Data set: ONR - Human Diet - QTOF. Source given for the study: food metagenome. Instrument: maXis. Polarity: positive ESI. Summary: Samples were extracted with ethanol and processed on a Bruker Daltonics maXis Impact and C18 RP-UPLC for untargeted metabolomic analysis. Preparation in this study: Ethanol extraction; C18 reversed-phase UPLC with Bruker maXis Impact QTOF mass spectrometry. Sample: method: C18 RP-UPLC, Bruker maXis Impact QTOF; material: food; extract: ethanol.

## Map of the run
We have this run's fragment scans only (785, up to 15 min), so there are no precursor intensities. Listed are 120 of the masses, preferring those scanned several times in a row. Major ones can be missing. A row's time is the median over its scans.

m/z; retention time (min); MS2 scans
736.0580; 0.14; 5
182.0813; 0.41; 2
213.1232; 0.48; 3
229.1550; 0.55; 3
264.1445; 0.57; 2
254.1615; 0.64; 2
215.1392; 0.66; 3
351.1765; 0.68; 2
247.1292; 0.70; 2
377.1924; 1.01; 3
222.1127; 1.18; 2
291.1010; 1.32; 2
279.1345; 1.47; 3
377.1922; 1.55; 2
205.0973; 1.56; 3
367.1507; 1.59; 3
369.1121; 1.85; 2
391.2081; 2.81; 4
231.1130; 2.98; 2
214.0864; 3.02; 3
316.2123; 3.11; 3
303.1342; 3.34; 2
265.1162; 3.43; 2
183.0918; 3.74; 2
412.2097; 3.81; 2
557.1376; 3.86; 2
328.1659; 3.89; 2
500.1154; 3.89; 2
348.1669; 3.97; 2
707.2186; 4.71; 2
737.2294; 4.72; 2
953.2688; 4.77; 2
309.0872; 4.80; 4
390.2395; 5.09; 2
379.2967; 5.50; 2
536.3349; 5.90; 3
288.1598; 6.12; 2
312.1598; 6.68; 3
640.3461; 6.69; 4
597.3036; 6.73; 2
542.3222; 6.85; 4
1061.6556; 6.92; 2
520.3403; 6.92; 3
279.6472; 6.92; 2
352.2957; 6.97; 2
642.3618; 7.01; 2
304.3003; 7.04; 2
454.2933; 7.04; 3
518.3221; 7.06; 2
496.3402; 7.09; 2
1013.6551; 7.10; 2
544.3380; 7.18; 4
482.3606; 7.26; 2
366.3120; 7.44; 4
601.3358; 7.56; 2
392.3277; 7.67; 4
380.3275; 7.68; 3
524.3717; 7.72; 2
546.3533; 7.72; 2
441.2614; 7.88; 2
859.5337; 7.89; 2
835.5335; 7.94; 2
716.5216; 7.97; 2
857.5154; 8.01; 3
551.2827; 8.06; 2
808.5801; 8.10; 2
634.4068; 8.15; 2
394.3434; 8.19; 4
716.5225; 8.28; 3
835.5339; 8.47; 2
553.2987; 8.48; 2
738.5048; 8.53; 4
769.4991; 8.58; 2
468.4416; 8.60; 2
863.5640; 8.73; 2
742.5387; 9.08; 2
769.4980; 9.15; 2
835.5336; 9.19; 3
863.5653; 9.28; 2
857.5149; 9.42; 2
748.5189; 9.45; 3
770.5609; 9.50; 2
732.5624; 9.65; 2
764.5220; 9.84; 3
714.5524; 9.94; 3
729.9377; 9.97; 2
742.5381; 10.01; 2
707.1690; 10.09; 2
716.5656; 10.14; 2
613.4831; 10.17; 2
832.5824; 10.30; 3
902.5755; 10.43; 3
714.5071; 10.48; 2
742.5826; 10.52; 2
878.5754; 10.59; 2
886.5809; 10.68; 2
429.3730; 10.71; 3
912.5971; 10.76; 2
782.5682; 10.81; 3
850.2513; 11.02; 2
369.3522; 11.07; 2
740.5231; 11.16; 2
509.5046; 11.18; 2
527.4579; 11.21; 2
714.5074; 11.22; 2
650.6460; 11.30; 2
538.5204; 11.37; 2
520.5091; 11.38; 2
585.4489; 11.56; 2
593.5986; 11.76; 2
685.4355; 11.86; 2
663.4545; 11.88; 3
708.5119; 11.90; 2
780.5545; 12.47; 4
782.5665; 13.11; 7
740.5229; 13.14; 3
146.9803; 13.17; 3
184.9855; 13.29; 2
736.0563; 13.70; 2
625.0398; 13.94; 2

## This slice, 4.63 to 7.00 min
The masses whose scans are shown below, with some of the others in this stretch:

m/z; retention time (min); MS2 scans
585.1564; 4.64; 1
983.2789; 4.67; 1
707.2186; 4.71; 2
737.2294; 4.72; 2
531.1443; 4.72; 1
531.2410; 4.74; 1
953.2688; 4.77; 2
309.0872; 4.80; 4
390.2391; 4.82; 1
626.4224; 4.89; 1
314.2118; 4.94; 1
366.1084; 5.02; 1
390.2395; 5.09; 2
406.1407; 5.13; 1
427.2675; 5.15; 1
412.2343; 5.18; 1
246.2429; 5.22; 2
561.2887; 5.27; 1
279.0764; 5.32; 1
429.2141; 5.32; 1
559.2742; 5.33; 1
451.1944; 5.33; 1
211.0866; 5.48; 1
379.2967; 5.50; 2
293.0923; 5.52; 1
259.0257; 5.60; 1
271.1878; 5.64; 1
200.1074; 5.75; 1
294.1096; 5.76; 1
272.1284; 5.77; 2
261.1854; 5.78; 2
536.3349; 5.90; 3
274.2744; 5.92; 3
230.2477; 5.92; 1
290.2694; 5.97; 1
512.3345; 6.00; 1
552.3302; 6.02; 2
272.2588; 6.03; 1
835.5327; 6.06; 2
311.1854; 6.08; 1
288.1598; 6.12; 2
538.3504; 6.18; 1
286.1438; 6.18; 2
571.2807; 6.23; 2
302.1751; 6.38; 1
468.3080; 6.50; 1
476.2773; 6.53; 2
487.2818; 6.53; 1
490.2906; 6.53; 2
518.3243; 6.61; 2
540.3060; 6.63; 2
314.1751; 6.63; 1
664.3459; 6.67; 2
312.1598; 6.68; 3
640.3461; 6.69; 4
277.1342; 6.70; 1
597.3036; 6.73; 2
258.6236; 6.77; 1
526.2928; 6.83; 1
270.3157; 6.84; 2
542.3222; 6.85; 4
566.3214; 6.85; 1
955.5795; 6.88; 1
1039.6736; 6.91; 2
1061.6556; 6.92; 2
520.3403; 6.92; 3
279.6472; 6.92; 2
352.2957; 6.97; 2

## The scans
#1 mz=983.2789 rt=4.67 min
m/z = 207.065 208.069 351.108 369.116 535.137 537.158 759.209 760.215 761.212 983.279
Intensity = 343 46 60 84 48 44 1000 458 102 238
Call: Likely formula C45H52O23 ([M+Na]+, ion C45H52NaO23+).

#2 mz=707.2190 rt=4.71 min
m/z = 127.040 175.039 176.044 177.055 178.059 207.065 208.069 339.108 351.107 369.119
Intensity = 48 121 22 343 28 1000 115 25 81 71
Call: Ion formula C33H39O17+; adduct and structure open.
Structure candidates for C33H40O18 [M+H-H2O]+, most likely first: 2-Feruloyl-1-sinapoylgentiobiose, COc1cc(C=CC(=O)OC2C(OC(=O)C=Cc3cc(OC)c(O)c(OC)c3)OC(COC3OC(CO)C(O)C(O)C3O)C(O)C2O)ccc1O, p=6%; Arillanin A, COc1cc(C=CC(=O)OC2C(O)C(CO)OC2(CO)OC2OC(COC(=O)C=Cc3cc(OC)c(O)c(OC)c3)C(O)C(O)C2O)ccc1O, p=4%; COc1cc(C=CC(=O)OC2C(O)C(CO)OC(OC3(CO)OC(COC(=O)C=Cc4cc(OC)c(O)c(OC)c4)C(O)C3O)C2O)ccc1O, p=3%; none of these, p=87%
Peaks: 127.040 C6H7O3+; 175.039 C10H7O3+; 177.055 C10H9O3+; 207.065 C11H11O4+; 351.107 C17H19O8+; 369.119 C17H21O9+

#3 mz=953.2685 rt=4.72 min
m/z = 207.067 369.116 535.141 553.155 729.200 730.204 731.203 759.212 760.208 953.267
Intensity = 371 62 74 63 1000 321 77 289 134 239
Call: Likely formula C44H50O22 ([M+Na]+, ion C44H50NaO22+).
Structure candidates for C44H50O22 [M+Na]+, most likely first: 2-Feruloyl-1,2'-disinapoylgentiobiose, COc1cc(C=CC(=O)OC2C(OC(=O)C=Cc3cc(OC)c(O)c(OC)c3)OC(COC3OC(CO)C(O)C(O)C3OC(=O)C=Cc3cc(OC)c(O)c(OC)c3)C(O)C2O)ccc1O, p=21%; COc1cc(C=CC(=O)OC2C(OC(=O)C=Cc3cc(OC)c(O)c(OC)c3)OC(COC3OC(COC(=O)C=Cc4cc(OC)c(O)c(OC)c4)C(O)C(O)C3O)C(O)C2O)ccc1O (in silico), p=5%; COc1cc(C=CC(=O)OC2C(OCC3OC(OC(=O)C=Cc4cc(OC)c(O)c(OC)c4)C(OC(=O)C=Cc4cc(OC)c(O)c(OC)c4)C(O)C3O)OC(CO)C(O)C2O)ccc1O (in silico), p=4%; none of these, p=70%
Peaks: 369.116 C15H22NaO9+; 535.141 C32H23O8+; 729.200 C33H38NaO17+; 760.208 C32H40O21+•; 953.267 precursor

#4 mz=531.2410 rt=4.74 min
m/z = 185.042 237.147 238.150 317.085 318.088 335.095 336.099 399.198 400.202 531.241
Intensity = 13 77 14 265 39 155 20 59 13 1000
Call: Likely formula C23H40O12 ([M+Na]+, ion C23H40NaO12+).
Peaks: 185.042 C6H10NaO5+; 237.147 C12H22NaO3+; 317.085 C11H18NaO9+; 335.095 C11H20NaO10+; 399.198 C18H32NaO8+; 531.241 precursor

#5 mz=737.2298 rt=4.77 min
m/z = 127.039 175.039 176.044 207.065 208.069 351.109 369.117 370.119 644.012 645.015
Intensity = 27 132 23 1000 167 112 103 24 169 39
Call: Likely formula C34H42O19 ([M+H-H2O]+, ion C34H41O18+).
Structure candidates for C34H42O19 [M+H-H2O]+, most likely first: 1,2-Disinapoylgentiobiose, COc1cc(C=CC(=O)OC2OC(COC3OC(CO)C(O)C(O)C3O)C(O)C(O)C2OC(=O)C=Cc2cc(OC)c(O)c(OC)c2)cc(OC)c1O, p=6%; 3',6-Disinapoylsucrose, COc1cc(C=CC(=O)OCC2OC(OC3(CO)OC(CO)C(O)C3OC(=O)C=Cc3cc(OC)c(O)c(OC)c3)C(O)C(O)C2O)cc(OC)c1O, p=6%; COc1cc(C=CC(=O)OCC2OC(CO)(OC3OC(CO)C(O)C(OC(=O)C=Cc4cc(OC)c(O)c(OC)c4)C3O)C(O)C2O)cc(OC)c1O, p=3%; none of these, p=85%
Peaks: 175.039 C10H7O3+; 207.065 C11H11O4+

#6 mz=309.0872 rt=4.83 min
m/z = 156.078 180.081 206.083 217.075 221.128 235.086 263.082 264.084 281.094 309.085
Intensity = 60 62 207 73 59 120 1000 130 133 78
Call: Likely Flazin, O=C(O)c1cc2c([nH]c3ccccc32)c(-c2ccc(CO)o2)n1 (C17H12N2O4, [M+H]+). Class: Harmala alkaloids.
Structure candidates for C17H12N2O4 [M+H]+, most likely first: Flazin, O=C(O)c1cc2c([nH]c3ccccc32)c(-c2ccc(CO)o2)n1, p=80%; none of these, p=20%
Peaks: 180.081 C13H10N+; 235.086 C15H11N2O+ (loss of C2H2O3); 263.082 C16H11N2O2+ (loss of CH2O2); 309.085 precursor

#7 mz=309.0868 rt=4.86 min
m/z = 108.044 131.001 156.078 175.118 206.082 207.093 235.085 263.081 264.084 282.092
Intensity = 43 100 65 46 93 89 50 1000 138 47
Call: Likely Flazin, O=C(O)c1cc2c([nH]c3ccccc32)c(-c2ccc(CO)o2)n1 (C17H12N2O4, [M+H]+).
Structure candidates for C17H12N2O4 [M+H]+, most likely first: Flazin, O=C(O)c1cc2c([nH]c3ccccc32)c(-c2ccc(CO)o2)n1, p=79%; none of these, p=21%
Peaks: 108.044 C6H6NO+; 263.081 C16H11N2O2+ (loss of CH2O2)

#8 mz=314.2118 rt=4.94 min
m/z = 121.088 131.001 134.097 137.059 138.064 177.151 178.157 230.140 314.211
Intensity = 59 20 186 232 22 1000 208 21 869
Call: Ranked ion formulas (unconfirmed): C20H28NO2+ 0.56. If right, neutral C20H27NO2, [M+H]+. If C20H28NO2+: fragments: 137.059 C8H9O2+, 134.097 C9H12N+.

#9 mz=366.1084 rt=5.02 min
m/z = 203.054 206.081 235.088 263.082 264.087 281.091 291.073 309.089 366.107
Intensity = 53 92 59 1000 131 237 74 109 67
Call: Likely formula C19H15N3O5 ([M+H]+, ion C19H16N3O5+).
Structure candidates for C19H15N3O5 [M+H]+, most likely first: O=C(O)CNC(=O)c1cc2c([nH]c3ccccc32)c(-c2ccc(CO)o2)n1 (in silico), p=18%; none of these, p=82%
Peaks: 206.081 C11H12NO3+; 263.082 C16H11N2O2+; 366.107 precursor

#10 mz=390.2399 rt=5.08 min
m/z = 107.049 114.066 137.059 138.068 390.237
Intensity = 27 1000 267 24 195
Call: Ion formula probably C21H32N3O4+. Another ion of the same compound would help confirm this.
Peaks: 114.066 C4H8N3O+; 137.059 C8H9O2+; 390.237 precursor

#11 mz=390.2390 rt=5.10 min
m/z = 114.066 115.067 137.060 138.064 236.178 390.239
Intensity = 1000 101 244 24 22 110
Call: Ion formula probably C21H32N3O4+. Another ion of the same compound would help confirm this.
Peaks: 114.066 C4H8N3O+; 137.060 C8H9O2+; 390.239 precursor

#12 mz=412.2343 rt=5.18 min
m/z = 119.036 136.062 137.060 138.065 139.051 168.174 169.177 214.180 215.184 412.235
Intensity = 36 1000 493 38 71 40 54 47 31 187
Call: Tentatively CCCCCC(CC(=O)CCc1ccc(O)c(OC)c1)n1cnc2c(N)ncnc21 (C22H29N5O3, [M+H]+).
Structure candidates for C22H29N5O3 [M+H]+, most likely first: CCCCCC(CC(=O)CCc1ccc(O)c(OC)c1)n1cnc2c(N)ncnc21, p=64%; none of these, p=36%
Peaks: 136.062 C5H6N5+; 137.060 C8H9O2+; 139.051 C6H7N2O2+; 168.174 C11H22N+; 214.180 C12H24NO2+; 412.235 precursor

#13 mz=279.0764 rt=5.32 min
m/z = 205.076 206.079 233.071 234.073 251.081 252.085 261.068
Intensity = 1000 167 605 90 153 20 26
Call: Likely formula C16H10N2O3 ([M+H]+, ion C16H11N2O3+).
Structure candidates for C16H10N2O3 [M+H]+, most likely first: 1-(furan-3-yl)-9H-pyrido[3,4-b]indole-3-carboxylic acid, O=C(O)c1cc2c([nH]c3ccccc32)c(-c2ccoc2)n1, p=17%; Dehydroxymethylflazine, O=C(O)c1cc2c([nH]c3ccccc32)c(-c2ccco2)n1, p=15%; none of these, p=68%
Peaks: 205.076 C14H9N2+ (loss of C2H2O3); 233.071 C15H9N2O+ (loss of CH2O2); 251.081 C15H11N2O2+ (loss of CO)

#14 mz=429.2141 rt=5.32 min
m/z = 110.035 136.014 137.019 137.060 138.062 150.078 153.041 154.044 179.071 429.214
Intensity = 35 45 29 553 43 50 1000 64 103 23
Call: Ranked ion formulas (unconfirmed): C22H29N4O5+ 0.26. Low-mass fragments fit 150.078 C6H8N5+, 137.060 C8H9O2+.

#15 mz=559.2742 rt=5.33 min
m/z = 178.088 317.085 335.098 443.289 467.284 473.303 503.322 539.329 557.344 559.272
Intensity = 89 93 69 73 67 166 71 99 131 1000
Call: Ion formula probably C25H44NaO12+. A better scan would help confirm this.

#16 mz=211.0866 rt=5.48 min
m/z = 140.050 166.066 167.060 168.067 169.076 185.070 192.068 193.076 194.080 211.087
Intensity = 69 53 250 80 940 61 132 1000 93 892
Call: Putatively 1-acetyl beta carboline (C13H10N2O, [M+H]+): CC(=O)c1nccc2c1[nH]c1ccccc12.
Peaks: 166.066 C12H8N+ (loss of CH3NO); 167.060 C11H7N2+ (loss of C2H4O); 169.076 C11H9N2+ (loss of C2H2O); 192.068 C13H8N2+•; 193.076 C13H9N2+ (loss of H2O); 211.087 precursor

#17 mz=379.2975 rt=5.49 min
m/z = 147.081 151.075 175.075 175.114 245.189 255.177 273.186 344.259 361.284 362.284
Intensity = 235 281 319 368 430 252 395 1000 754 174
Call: Ion formula probably C22H39N2O3+.

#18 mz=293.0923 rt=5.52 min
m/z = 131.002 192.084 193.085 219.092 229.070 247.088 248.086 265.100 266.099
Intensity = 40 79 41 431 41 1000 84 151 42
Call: Likely formula C17H12N2O3 ([M+H]+, ion C17H13N2O3+).
Structure candidates for C17H12N2O3 [M+H]+, most likely first: Cc1ccc(-c2nc(C(=O)O)cc3c2[nH]c2ccccc23)o1 (in silico), p=17%; O=C(O)Cc1c2ccccc2n2c1[nH]c(=O)c1ccccc12, p=6%; none of these, p=77%
Peaks: 219.092 C15H11N2+ (loss of C2H2O3); 247.088 C16H11N2O+ (loss of CH2O2)

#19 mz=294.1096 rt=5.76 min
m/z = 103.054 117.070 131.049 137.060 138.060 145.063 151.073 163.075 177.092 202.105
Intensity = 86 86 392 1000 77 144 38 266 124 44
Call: Likely Piperyline, O=C(C=CC=Cc1ccc2c(c1)OCO2)N1CCCC1 (C16H17NO3, [M+Na]+). Another ion of the same compound would help confirm this.
Peaks: 103.054 C8H7+; 117.070 C9H9+; 131.049 C9H7O+; 137.060 C8H9O2+; 145.063 C8H10NaO+; 163.075 C10H11O2+; 177.092 C11H13O2+

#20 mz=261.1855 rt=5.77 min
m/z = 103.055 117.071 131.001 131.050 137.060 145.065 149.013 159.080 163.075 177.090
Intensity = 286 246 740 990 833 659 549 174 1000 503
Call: Tentatively Paradol, CCCCCCCC(=O)CCc1ccc(O)c(OC)c1 (C17H26O3, [M+H-H2O]+).
Structure candidates for C17H26O3 [M+H-H2O]+, most likely first: Paradol, CCCCCCCC(=O)CCc1ccc(O)c(OC)c1, p=63%; none of these, p=37%
Peaks: 103.055 C8H7+; 117.071 C9H9+; 131.050 C9H7O+; 137.060 C8H9O2+; 145.065 C10H9O+; 159.080 C11H11O+; 163.075 C10H11O2+ (loss of C7H14)

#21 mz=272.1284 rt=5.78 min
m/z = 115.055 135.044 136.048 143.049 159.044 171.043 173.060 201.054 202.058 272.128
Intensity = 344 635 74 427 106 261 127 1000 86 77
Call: Comes out with scan 19, and together they fit one molecule, C16H17NO3, as [M+Na]+ there and [M+H]+ here. [M+H]+, C16H17NO3, c1cc2c(cc1C=CC=CC(=O)N1CCCC1)OCO2, Piperyline [level 2].
Peaks: 115.055 C9H7+; 135.044 C8H7O2+; 143.049 C10H7O+; 159.044 C10H7O2+; 171.043 C11H7O2+; 173.060 C11H9O2+ from *C=CC=Cc1ccc2c(c1)OCO2; 201.054 C12H9O3+ from *C(=O)C=CC=Cc1ccc2c(c1)OCO2; 272.128 precursor

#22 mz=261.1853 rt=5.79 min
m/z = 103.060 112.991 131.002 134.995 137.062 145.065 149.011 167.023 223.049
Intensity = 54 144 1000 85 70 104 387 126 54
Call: Ion formula C17H25O2+; adduct and structure open. A better scan would help confirm this. Some main peaks are unassigned, so the spectrum may be mixed.

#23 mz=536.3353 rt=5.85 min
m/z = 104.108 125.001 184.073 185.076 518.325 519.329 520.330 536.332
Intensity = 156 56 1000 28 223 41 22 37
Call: Likely formula C26H50NO8P ([M+H]+, ion C26H51NO8P+). Class: Glycerophospholipids.
Peaks: 104.108 C5H14NO+; 125.001 C2H6O4P+; 184.073 C5H15NO4P+; 518.325 C26H49NO7P+ (loss of H2O); 536.332 precursor

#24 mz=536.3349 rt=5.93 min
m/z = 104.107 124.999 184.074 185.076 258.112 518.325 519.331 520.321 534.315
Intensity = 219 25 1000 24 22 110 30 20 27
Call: Likely formula C26H50NO8P ([M+H]+, ion C26H51NO8P+). Class: Glycerophospholipids.
Peaks: 104.107 C5H14NO+; 184.074 C5H15NO4P+; 518.325 C26H49NO7P+ (loss of H2O)

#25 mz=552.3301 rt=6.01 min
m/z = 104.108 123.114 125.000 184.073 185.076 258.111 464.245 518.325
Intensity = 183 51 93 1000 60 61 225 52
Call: Likely formula C26H50NO9P ([M+H]+, ion C26H51NO9P+).
Peaks: 125.000 C2H6O4P+; 184.073 C5H15NO4P+; 258.111 C8H21NO6P+

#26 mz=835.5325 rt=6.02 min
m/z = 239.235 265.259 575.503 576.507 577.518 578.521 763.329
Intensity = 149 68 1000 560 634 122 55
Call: A weak lead: PI 34:2, C43H79O13P, [M+H]+.
Peaks: 575.503 C37H67O4+; 577.518 C37H69O4+

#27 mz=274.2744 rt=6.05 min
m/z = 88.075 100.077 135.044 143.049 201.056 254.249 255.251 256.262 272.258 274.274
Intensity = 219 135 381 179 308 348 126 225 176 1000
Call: Ion formula C16H36NO2+; adduct and structure open. A better scan would help confirm this.

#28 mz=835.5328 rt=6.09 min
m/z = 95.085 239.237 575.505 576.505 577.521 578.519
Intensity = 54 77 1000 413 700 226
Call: A weak lead: PI 34:2, C43H79O13P, [M+H]+.
Peaks: 95.085 C7H11+; 239.237 C16H31O+; 575.505 C37H67O4+; 577.521 C37H69O4+

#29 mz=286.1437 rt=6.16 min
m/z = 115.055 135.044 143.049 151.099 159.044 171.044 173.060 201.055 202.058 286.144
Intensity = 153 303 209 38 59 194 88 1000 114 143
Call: C17H19NO3, seen as [M+H]+. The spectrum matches Piperine, O=C(C=CC=Cc1ccc2c(c1)OCO2)N1CCCCC1 (MSI level 2).
Peaks: 115.055 C9H7+; 135.044 C8H7O2+; 143.049 C10H7O+; 159.044 C10H7O2+; 171.044 C11H7O2+; 173.060 C11H9O2+ from *C=CC=Cc1ccc2c(c1)OCO2; 201.055 C12H9O3+ from *C(=O)C=CC=Cc1ccc2c(c1)OCO2; 286.144 precursor

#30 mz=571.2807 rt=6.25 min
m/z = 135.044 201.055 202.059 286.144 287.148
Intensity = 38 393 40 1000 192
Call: Comes out with scan 29, and together they fit one molecule, C17H19NO3, as [M+H]+ there and [2M+H]+ here. The ion is then C34H39N2O6+.
Peaks: 201.055 C12H9O3+; 286.144 C17H20NO3+

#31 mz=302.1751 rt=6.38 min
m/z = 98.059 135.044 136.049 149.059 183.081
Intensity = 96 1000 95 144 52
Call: Ion formula C18H24NO3+; adduct and structure open.
Peaks: 135.044 C8H7O2+; 183.081 C13H11O+

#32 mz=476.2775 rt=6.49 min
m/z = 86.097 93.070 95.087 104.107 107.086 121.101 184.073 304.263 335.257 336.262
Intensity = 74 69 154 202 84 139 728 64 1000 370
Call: Ion formula C23H43NO7P+; adduct and structure open.

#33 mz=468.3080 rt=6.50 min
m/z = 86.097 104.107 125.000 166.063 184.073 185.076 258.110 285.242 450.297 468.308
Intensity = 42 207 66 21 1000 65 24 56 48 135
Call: Lipid: LPC 14:0 (C22H46NO7P, [M+H]+).
Peaks: 86.097 C5H12N+; 104.107 C5H14NO+; 125.000 C2H6O4P+; 184.073 C5H15NO4P+; 285.242 C17H33O3+; 450.297 C22H45NO6P+ (loss of H2O); 468.308 precursor

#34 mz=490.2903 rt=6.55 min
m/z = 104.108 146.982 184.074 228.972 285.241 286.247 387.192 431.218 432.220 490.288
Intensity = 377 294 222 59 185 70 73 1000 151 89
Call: Elutes with scan 33, and the two masses fit one molecule, C22H46NO7P, as [M+H]+ there and [M+Na]+ here. A weak lead: LPC 14:0, C22H46NO7P, [M+Na]+.
Peaks: 104.108 C5H14NO+; 146.982 C2H5NaO4P+; 387.192 C17H33NaO6P+; 431.218 C19H37NaO7P+ (loss of C3H9N); 490.288 precursor

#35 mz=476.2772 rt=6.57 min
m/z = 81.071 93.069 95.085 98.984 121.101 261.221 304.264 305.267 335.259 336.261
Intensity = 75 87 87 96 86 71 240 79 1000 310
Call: Ion formula C23H43NO7P+; adduct and structure open.
Peaks: 93.069 C7H9+; 95.085 C7H11+; 98.984 H4O4P+; 121.101 C9H13+; 261.221 C18H29O+; 304.264 C20H34NO+; 335.259 C21H35O3+

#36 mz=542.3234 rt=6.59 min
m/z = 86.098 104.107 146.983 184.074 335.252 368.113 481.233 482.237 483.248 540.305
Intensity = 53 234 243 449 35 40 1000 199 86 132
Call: Ion formula C28H49NO7P+; adduct and structure open. Some main peaks are unassigned, so the spectrum may be mixed.

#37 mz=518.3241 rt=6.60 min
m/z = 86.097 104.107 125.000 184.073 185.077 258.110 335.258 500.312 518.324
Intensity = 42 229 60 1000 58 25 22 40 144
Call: [M+H]+ of LPC 18:3, C26H48NO7P (rule-based lipid annotation).
Peaks: 86.097 C5H12N+; 104.107 C5H14NO+; 125.000 C2H6O4P+; 184.073 C5H15NO4P+; 518.324 precursor

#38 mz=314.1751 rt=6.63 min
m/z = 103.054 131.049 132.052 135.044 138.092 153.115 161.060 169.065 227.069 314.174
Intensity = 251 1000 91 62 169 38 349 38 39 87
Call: Ion formula C19H24NO3+; adduct and structure open.
Peaks: 103.054 C8H7+; 131.049 C9H7O+; 135.044 C8H7O2+; 138.092 C8H12NO+; 161.060 C10H9O2+; 314.174 precursor

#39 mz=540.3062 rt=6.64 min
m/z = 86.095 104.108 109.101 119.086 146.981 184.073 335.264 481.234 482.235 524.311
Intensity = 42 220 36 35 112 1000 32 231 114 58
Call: Appears at about the same time as scan 37, and together they fit one molecule, C26H48NO7P, as [M+H]+ there and [M+Na]+ here. That would make the ion C26H48NNaO7P+.
Peaks: 104.108 C5H14NO+; 146.981 C2H5NaO4P+; 481.234 C23H39NaO7P+ (loss of C3H9N)

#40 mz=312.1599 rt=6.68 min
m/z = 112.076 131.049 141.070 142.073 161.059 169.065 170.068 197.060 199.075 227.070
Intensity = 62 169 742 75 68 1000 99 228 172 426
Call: Ion formula C19H22NO3+; adduct and structure open.
Peaks: 112.076 C6H10NO+; 131.049 C9H7O+; 141.070 C11H9+; 169.065 C12H9O+; 197.060 C13H9O2+; 199.075 C13H11O2+; 227.070 C14H11O3+ (loss of C5H11N)

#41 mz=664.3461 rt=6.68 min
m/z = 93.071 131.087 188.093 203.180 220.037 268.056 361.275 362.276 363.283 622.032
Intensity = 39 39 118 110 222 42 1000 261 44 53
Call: Likely formula C31H54NO12P ([M+H]+, ion C31H55NO12P+).
Structure candidates for C31H54NO12P [M+H]+, most likely first: CCCCCC=CCC=CCC=CCC=CCCCC(=O)OC(CO)COP(=O)(O)OCCNCC1(O)OCC(O)C(O)C1O (in silico), p=15%; CCCCCC=CCC=CCC=CCC=CCCCC(=O)OCC(O)COP(=O)(O)OCCNCC1(O)OCC(O)C(O)C1O (in silico), p=6%; none of these, p=79%
Peaks: 188.093 C8H14NO4+; 203.180 C15H23+; 220.037 C7H11NO5P+; 361.275 C23H37O3+

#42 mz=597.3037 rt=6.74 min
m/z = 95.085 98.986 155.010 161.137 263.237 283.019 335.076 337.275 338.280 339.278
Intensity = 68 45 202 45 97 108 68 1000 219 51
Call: A weak lead: LPI 18:2, C27H49O12P, [M+H]+.
Peaks: 95.085 C7H11+; 155.010 C3H8O5P+; 263.237 C18H31O+; 337.275 C21H37O3+

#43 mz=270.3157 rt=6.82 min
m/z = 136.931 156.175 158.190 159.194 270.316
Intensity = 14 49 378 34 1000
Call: Ion formula C18H40N+; adduct and structure open.
Peaks: 156.175 C10H22N+; 158.190 C10H24N+; 270.316 precursor

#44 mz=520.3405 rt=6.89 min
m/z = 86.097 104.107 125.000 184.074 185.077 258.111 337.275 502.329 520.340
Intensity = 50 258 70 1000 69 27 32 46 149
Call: Fragments are those of a lysophosphatidylcholine. Mass fits LPC 18:2, C26H50NO7P, as [M+H]+.
Peaks: 86.097 C5H12N+; 104.107 C5H14NO+; 125.000 C2H6O4P+; 184.074 C5H15NO4P+; 502.329 C26H49NO6P+ (loss of H2O); 520.340 precursor

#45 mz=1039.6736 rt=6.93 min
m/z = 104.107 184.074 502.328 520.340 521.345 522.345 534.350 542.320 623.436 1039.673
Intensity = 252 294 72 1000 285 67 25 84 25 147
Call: Elutes with scan 44, and the two masses fit one molecule, C26H50NO7P, as [M+H]+ there and [2M+H]+ here. That would make the ion C52H101N2O14P2+.

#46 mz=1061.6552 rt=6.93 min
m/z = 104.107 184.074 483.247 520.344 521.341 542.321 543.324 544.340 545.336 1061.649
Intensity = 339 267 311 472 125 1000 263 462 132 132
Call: Elutes with scan 44, and together they fit one molecule, C26H50NO7P, as [M+H]+ there and [2M+Na]+ here. So this ion is probably C52H100N2NaO14P2+.

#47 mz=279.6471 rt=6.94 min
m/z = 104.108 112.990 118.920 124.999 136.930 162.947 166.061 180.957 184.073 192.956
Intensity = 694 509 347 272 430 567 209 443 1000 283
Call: No confident match or formula.

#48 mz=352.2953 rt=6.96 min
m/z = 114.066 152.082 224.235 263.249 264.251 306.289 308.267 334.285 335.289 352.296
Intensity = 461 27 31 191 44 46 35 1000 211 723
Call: Likely formula C20H37N3O2 ([M+H]+, ion C20H38N3O2+).
Peaks: 114.066 C4H8N3O+; 263.249 C17H31N2+ (loss of C3H7NO2); 334.285 C20H36N3O+ (loss of H2O); 352.296 precursor

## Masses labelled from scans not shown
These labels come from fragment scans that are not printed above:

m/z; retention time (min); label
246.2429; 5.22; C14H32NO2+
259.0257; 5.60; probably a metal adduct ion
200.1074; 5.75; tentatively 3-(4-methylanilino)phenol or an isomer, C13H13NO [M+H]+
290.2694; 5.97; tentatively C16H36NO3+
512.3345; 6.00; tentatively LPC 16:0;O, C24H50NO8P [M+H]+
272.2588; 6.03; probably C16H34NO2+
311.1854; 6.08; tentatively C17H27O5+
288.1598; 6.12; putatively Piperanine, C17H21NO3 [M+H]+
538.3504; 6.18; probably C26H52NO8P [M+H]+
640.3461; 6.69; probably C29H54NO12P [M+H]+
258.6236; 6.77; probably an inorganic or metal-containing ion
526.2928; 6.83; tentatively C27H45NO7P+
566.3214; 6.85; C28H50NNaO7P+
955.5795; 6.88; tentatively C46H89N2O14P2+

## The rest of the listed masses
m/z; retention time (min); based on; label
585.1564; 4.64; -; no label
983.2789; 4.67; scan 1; probably C45H52O23 [M+Na]+
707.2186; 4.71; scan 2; C33H39O17+
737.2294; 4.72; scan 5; probably C34H42O19 [M+H-H2O]+
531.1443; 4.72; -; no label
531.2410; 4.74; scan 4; probably C23H40O12 [M+Na]+
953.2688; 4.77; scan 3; probably C44H50O22 [M+Na]+
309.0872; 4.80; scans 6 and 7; likely Flazin, C17H12N2O4 [M+H]+
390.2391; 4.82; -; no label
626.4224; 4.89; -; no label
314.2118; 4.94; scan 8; no label
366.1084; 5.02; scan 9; probably C19H15N3O5 [M+H]+
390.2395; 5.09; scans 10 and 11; tentatively C21H32N3O4+
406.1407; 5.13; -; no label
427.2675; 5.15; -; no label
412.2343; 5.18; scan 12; tentatively CCCCCC(CC(=O)CCc1ccc(O)c(OC)c1)n1cnc2c(N)ncnc21, C22H29N5O3 [M+H]+
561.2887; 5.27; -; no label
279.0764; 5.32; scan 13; probably C16H10N2O3 [M+H]+
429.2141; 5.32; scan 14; no label
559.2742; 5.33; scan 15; tentatively C25H44NaO12+
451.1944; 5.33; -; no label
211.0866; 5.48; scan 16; putatively 1-acetyl beta carboline, C13H10N2O [M+H]+
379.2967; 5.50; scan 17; tentatively C22H39N2O3+
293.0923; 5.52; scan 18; probably C17H12N2O3 [M+H]+
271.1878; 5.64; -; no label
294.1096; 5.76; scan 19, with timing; probably [M+Na]+ of the molecule that gives 272.1284 (putatively Piperyline)
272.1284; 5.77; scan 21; putatively Piperyline, C16H17NO3 [M+H]+
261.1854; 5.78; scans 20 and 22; tentatively Paradol, C17H26O3 [M+H-H2O]+
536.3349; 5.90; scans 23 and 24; probably C26H50NO8P [M+H]+
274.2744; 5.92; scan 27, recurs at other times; probably C16H36NO2+ (perhaps background, or a peak's tail)
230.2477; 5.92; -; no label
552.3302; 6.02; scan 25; probably C26H50NO9P [M+H]+
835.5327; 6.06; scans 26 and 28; tentatively PI 34:2, C43H79O13P [M+H]+
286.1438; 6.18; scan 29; putatively Piperine, C17H19NO3 [M+H]+
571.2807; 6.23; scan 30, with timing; probably [2M+H]+ of the molecule that gives 286.1438 (putatively Piperine)
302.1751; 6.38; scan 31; C18H24NO3+
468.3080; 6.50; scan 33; LPC 14:0, C22H46NO7P [M+H]+
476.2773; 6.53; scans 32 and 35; probably C23H43NO7P+
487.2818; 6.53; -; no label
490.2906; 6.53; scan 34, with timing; probably [M+Na]+ of the molecule that gives 468.3080 (LPC 14:0)
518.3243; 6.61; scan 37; LPC 18:3, C26H48NO7P [M+H]+
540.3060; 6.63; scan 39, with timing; probably [M+Na]+ of the molecule that gives 518.3243 (LPC 18:3)
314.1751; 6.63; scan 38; C19H24NO3+
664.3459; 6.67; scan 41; probably C31H54NO12P [M+H]+
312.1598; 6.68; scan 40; C19H22NO3+
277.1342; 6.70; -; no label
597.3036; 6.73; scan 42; tentatively LPI 18:2, C27H49O12P [M+H]+
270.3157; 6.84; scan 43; C18H40N+
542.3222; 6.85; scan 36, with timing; probably C28H49NO7P+ (the spectrum may be mixed), though it may just be [M+Na]+ of the molecule that gives 520.3403 (LPC 18:2)
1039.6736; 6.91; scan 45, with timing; probably [2M+H]+ of the molecule that gives 520.3403 (LPC 18:2)
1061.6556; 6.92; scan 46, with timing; probably [2M+Na]+ of the molecule that gives 520.3403 (LPC 18:2)
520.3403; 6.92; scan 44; LPC 18:2, C26H50NO7P [M+H]+
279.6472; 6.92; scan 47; no label
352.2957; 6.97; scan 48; probably C20H37N3O2 [M+H]+

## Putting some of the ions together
- At 5.77 min, 2 masses probably come from one molecule, putatively Piperyline (C16H17NO3): 272.1284 [M+H]+ and 294.1096 [M+Na]+.
- At 6.18 min, 2 masses probably come from one molecule, putatively Piperine (C17H19NO3): 286.1438 [M+H]+ and 571.2807 [2M+H]+.
- At 6.50 min, 2 masses probably come from one molecule, LPC 14:0 (C22H46NO7P): 468.3080 [M+H]+ and 490.2906 [M+Na]+.
- At 6.61 min, 2 masses probably come from one molecule, LPC 18:3 (C26H48NO7P): 518.3243 [M+H]+ and 540.3060 [M+Na]+.
- At 6.92 min, 3 masses probably come from one molecule, LPC 18:2 (C26H50NO7P): 520.3403 [M+H]+, 1039.6736 [2M+H]+ and 1061.6556 [2M+Na]+.